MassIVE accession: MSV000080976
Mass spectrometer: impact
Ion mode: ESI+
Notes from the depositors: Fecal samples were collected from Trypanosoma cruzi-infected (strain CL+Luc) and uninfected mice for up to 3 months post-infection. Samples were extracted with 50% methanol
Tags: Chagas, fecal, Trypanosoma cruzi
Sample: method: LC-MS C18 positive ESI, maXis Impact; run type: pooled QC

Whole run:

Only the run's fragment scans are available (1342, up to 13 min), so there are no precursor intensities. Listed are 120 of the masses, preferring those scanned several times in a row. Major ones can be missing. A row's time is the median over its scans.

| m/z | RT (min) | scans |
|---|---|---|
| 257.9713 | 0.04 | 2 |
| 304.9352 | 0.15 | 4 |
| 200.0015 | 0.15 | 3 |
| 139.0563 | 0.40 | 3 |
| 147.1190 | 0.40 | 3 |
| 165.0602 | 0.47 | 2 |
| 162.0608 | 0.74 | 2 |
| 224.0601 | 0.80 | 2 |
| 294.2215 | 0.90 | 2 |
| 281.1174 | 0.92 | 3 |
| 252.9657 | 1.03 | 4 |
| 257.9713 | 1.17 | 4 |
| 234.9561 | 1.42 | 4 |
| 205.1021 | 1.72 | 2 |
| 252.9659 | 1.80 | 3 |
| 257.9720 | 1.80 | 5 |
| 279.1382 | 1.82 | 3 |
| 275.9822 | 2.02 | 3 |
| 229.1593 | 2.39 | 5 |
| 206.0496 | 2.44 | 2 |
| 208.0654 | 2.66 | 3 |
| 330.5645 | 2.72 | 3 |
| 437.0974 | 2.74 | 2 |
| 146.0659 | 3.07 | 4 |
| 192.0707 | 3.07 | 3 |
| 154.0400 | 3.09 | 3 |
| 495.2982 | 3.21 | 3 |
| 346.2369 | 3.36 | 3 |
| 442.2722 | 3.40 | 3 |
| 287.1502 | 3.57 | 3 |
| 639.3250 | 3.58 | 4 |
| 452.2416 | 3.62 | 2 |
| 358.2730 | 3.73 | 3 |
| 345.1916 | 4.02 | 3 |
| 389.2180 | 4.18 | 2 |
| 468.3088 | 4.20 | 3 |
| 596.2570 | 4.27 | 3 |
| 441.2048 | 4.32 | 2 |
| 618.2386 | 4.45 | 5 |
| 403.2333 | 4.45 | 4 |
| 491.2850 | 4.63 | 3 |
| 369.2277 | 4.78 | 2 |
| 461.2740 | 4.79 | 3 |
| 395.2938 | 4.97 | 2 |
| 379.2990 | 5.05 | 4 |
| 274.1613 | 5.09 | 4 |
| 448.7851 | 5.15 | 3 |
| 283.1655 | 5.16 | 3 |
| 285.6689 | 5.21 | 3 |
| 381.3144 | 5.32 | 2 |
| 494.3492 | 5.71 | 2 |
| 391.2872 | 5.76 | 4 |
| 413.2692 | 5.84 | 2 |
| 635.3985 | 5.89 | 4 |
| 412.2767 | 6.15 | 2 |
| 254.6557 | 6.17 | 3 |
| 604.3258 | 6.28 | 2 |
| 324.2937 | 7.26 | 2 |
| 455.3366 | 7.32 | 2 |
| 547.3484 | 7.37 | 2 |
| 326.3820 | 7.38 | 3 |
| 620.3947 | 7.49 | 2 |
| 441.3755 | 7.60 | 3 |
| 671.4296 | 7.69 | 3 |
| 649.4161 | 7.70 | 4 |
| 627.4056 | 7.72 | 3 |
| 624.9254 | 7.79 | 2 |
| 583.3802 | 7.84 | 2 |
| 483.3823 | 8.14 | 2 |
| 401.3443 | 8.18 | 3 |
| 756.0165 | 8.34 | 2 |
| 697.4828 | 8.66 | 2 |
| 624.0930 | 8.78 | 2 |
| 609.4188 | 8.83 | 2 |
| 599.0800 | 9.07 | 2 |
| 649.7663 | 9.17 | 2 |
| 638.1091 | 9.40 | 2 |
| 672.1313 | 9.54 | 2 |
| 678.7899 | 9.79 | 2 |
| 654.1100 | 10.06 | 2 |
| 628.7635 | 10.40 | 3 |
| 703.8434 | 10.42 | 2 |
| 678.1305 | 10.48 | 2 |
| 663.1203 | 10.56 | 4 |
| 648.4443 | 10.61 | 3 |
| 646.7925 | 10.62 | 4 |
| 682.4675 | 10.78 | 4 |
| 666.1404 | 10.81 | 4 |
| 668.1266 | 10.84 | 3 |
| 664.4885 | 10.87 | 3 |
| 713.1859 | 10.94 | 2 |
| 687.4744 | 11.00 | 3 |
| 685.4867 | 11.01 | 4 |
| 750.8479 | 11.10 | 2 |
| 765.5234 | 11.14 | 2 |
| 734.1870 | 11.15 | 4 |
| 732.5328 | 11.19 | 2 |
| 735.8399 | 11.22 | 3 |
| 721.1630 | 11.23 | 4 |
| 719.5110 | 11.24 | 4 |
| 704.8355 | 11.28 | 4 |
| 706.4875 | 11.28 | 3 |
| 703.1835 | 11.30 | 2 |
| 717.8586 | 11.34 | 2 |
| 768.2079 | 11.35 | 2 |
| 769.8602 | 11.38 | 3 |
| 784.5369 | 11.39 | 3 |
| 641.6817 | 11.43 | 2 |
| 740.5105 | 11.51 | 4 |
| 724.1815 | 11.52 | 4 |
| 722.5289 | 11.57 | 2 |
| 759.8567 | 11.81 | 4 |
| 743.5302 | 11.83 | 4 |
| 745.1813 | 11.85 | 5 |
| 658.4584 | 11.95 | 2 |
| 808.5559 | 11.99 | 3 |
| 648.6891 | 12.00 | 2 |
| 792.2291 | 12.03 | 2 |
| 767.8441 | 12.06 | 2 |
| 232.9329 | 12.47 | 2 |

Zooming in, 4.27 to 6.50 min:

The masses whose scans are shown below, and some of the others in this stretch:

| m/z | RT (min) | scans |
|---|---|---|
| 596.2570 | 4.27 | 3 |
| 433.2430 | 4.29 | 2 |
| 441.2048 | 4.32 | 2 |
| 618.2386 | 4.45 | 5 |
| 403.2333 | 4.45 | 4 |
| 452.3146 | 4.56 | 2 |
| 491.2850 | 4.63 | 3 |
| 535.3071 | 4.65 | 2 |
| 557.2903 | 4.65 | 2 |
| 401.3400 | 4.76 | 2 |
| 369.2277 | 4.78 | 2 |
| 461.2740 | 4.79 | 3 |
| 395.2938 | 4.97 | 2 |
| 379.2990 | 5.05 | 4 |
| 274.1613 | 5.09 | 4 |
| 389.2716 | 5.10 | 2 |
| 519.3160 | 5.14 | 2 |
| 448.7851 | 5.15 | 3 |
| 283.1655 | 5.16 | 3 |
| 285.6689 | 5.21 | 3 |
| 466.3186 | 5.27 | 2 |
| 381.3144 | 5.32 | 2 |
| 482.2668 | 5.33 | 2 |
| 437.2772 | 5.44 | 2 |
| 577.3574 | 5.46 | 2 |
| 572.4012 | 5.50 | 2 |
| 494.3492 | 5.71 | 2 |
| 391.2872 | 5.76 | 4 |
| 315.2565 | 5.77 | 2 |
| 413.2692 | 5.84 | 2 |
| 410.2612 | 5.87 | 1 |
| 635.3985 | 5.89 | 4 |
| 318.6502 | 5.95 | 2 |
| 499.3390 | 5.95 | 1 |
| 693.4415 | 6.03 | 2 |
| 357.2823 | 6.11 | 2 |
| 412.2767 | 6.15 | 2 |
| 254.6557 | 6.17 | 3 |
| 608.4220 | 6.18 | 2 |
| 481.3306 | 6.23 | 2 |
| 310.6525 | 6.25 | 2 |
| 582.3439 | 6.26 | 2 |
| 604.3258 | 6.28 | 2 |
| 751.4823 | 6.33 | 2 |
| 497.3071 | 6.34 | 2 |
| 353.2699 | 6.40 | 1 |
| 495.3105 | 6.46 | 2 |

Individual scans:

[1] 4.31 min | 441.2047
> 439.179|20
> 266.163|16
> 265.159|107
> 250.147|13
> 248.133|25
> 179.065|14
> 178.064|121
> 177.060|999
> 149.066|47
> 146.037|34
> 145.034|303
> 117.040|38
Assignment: Composition C24H29N2O6+; not identified further. This scan alone may not settle the call. Some main peaks are unassigned, so the spectrum may be mixed.

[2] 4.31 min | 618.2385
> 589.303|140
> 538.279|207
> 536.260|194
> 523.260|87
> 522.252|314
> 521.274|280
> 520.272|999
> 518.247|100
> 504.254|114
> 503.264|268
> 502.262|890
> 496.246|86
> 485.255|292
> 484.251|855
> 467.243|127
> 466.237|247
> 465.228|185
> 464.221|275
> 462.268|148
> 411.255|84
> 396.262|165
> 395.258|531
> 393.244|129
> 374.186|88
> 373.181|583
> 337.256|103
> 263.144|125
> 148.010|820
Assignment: Tentative composition C26H45NNaO10S2+.
Annotated peaks: 464.221 C21H38NO6S2+ | 465.228 C23H38NaO6S+ | 467.243 C23H40NaO6S+ | 496.246 C22H42NO7S2+ | 520.272 C26H43NNaO6S+ loss of H2O4S | 536.260 C24H42NO10S+ loss of C2H3NaS
Candidates for C26H45NO10S2 [M+Na]+, with the chance of each: 3-Sulfocholyltaurine, CC(CCC(=O)NCCS(=O)(=O)O)C1CCC2C3C(O)CC4CC(OS(=O)(=O)O)CCC4(C)C3CC(O)C12C 0.20 | something else 0.80

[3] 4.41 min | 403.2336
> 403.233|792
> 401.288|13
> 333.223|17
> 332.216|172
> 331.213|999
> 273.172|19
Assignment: Ion C18H36NaO8+, likely [M+Na]+ of C18H36O8; structure open.

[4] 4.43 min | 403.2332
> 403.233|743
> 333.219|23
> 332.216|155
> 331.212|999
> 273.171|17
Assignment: Ion C18H36NaO8+, likely [M+Na]+ of C18H36O8; structure open.

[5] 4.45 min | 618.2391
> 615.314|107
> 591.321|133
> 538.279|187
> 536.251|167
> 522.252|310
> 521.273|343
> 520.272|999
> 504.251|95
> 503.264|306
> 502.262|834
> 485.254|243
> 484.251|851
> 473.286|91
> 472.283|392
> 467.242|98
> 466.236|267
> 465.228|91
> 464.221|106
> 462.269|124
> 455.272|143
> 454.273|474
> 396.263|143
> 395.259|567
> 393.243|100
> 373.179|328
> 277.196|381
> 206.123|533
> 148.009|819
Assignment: Tentative composition C26H45NNaO10S2+. Likely class: Steroids and steroid derivatives.
Annotated peaks: 206.123 C9H20NO2S+ | 465.228 C23H38NaO6S+ | 466.236 C21H40NO6S2+ | 504.251 C24H42NO6S2+ | 520.272 C26H43NNaO6S+ loss of H2O4S

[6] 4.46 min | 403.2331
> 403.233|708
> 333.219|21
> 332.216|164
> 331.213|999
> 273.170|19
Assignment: Ion C18H36NaO8+, likely [M+Na]+ of C18H36O8; structure open.

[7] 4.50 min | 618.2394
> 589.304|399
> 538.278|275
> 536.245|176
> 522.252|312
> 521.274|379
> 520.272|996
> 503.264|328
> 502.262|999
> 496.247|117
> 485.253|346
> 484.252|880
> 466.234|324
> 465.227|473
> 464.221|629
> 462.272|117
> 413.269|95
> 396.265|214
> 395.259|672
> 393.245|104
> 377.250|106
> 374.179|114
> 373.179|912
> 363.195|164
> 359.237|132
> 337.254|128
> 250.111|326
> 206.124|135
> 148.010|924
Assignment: Tentative composition C26H45NNaO10S2+. This scan alone may not settle the call.
Annotated peaks: 206.124 C9H20NO2S+ | 465.227 C23H38NaO6S+ | 466.234 C21H40NO6S2+ | 520.272 C26H43NNaO6S+ loss of H2O4S

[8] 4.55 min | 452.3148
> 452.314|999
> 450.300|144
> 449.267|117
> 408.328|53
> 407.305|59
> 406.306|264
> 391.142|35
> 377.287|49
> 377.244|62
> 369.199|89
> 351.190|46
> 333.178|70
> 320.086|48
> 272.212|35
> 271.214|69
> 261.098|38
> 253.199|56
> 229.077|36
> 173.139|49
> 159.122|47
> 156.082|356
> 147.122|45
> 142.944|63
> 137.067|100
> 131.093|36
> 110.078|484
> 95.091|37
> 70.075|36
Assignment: Composition C24H42N3O5+; not identified further. This scan alone may not settle the call.

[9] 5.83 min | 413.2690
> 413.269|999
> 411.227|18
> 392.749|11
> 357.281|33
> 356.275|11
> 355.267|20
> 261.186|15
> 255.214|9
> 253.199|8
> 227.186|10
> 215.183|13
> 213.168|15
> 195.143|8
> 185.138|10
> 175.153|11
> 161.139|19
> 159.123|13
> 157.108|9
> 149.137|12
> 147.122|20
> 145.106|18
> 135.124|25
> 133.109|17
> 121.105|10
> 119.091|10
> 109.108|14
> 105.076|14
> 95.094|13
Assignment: Ion C24H38NaO4+, likely [M+Na]+ of C24H38O4; structure open.

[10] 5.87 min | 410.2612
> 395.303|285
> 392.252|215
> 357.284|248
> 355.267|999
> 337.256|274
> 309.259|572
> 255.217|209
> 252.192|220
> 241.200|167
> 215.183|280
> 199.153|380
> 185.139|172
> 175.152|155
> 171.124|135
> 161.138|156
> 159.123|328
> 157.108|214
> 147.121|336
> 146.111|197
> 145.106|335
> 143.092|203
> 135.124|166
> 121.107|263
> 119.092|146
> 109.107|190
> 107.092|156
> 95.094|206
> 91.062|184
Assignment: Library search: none. No confident formula. Mass differences fit H2O to 392.252.

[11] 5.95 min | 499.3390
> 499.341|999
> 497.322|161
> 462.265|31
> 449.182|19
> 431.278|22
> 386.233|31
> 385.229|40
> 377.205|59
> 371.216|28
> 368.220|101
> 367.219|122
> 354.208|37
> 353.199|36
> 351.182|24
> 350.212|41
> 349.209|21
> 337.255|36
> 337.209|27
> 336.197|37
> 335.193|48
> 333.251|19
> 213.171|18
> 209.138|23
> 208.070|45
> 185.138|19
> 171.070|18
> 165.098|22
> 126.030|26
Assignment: Tentative composition C29H48NaO5+. This scan alone may not settle the call.

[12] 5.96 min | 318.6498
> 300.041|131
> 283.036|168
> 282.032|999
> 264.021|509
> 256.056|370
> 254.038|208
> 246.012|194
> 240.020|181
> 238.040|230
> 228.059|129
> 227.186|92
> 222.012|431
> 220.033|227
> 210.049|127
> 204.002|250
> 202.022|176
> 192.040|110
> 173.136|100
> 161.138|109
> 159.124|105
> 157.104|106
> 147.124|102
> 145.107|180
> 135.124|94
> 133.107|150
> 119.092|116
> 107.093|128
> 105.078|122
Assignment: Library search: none. No confident formula.

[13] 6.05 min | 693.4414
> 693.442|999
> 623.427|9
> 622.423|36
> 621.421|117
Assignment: Ion C33H66NaO13+, likely [M+Na]+ of C33H66O13; structure open. Another ion of the same compound would help confirm this.

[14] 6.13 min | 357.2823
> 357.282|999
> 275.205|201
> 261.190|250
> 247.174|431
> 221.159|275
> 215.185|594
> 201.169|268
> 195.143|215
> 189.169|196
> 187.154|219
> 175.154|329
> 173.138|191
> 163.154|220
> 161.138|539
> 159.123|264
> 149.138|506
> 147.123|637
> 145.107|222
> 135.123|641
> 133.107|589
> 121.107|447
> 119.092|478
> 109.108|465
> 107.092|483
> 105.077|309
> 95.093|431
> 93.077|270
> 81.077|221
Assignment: Tentative composition C24H37O2+. This scan alone may not settle the call. Some main peaks are unassigned, so the spectrum may be mixed.

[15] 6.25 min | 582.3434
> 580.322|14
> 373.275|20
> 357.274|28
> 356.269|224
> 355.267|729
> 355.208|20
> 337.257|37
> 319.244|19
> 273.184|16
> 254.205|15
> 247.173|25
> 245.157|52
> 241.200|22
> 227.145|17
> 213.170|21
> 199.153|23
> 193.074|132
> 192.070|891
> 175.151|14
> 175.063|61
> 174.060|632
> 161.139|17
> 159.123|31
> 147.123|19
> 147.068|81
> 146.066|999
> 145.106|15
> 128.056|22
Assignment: Composition C34H48NO7+; not identified further. This scan alone may not settle the call.

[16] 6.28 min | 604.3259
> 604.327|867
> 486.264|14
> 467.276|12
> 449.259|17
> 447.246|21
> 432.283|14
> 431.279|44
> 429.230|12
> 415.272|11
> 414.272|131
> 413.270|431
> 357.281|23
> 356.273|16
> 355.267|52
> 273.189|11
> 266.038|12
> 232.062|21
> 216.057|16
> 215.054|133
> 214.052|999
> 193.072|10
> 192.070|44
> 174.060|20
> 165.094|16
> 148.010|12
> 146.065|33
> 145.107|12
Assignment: Tentative composition C34H47NNaO7+.
Annotated peaks: 214.052 C12H8NO3+ | 355.267 C24H35O2+ | 604.327 C34H47NNaO7+ (precursor)
Candidates for C34H47NO7 [M+Na]+, with the chance of each: CC(CCC(=O)O)C1CCC2C3C(O)CC4CC(OC(=O)CC5C(=O)Nc6ccccc65)CCC4(C)C3CC(O)C12C (in silico) 0.23 | something else 0.77

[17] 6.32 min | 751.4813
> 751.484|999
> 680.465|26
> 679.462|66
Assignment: Tentative composition C36H72NaO14+. Another ion of the same compound would help confirm this.

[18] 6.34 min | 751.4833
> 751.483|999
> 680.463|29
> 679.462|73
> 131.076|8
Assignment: Tentative composition C36H72NaO14+. Another ion of the same compound would help confirm this.

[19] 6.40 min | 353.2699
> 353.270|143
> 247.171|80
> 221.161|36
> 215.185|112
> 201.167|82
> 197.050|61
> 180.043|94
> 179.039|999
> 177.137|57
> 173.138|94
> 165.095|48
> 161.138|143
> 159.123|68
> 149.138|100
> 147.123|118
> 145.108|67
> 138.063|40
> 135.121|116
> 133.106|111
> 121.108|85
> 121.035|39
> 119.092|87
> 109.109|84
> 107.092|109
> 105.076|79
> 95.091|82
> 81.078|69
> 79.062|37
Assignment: Tentative composition C21H37O4+. This scan alone may not settle the call. Some main peaks are unassigned, so the spectrum may be mixed.

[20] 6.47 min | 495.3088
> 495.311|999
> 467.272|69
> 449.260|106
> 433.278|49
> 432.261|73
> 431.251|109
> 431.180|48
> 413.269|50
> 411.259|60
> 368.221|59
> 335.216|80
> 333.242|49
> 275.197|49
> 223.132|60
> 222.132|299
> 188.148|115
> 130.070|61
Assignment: Tentative composition C29H40N3O4+. The selected precursor is its M+1 isotope peak.

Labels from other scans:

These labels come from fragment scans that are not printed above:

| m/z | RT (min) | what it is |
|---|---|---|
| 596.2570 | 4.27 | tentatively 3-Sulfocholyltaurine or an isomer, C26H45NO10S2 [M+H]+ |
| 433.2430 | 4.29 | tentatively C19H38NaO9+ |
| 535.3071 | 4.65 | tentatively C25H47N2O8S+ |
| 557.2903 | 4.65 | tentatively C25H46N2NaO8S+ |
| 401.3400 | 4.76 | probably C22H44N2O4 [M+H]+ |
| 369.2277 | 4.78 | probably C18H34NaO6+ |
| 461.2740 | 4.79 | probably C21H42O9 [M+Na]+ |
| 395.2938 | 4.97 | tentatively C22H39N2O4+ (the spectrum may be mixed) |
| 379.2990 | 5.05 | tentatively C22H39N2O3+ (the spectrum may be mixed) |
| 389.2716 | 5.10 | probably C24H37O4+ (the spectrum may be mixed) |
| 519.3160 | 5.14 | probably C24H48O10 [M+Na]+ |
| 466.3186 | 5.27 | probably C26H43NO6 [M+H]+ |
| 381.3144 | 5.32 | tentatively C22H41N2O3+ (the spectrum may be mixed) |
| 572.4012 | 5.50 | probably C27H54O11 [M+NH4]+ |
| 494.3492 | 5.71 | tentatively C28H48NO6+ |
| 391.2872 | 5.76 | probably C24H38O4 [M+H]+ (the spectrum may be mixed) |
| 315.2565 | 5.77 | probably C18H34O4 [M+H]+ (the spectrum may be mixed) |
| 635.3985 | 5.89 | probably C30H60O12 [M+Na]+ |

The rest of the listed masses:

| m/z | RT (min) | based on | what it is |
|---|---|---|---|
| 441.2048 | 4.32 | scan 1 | probably C24H29N2O6+ (the spectrum may be mixed) |
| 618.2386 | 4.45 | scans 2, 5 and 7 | tentatively C26H45NNaO10S2+ |
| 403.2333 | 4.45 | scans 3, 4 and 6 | probably C18H36O8 [M+Na]+ |
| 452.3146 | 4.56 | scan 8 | probably C24H42N3O5+ |
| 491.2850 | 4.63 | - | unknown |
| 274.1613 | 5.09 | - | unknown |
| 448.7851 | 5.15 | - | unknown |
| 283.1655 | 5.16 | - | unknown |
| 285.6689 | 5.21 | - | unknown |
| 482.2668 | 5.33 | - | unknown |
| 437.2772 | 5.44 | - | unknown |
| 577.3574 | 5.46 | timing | probably [M+Na]+ of the molecule that gives 572.4012 (C27H54O11) |
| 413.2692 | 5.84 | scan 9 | probably C24H38O4 [M+Na]+ |
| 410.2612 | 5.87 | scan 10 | unknown |
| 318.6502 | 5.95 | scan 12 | unknown |
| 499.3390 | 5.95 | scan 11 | tentatively C29H48NaO5+ |
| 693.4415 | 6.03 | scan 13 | probably C33H66O13 [M+Na]+ |
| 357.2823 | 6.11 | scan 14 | tentatively C24H37O2+ (the spectrum may be mixed) |
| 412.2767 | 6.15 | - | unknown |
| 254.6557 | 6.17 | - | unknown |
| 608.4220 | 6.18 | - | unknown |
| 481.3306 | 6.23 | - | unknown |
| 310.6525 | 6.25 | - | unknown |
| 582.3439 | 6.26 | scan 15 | probably C34H48NO7+ |
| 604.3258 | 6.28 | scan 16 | tentatively C34H47NNaO7+ |
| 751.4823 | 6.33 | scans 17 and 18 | tentatively C36H72NaO14+ |
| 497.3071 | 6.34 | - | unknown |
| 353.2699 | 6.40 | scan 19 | tentatively C21H37O4+ (the spectrum may be mixed) |
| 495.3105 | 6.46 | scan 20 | perhaps an isotope peak of C29H40N3O4+ |

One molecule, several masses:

- At 5.50 min, 2 masses probably come from one molecule, C27H54O11: 572.4012 [M+NH4]+ and 577.3574 [M+Na]+.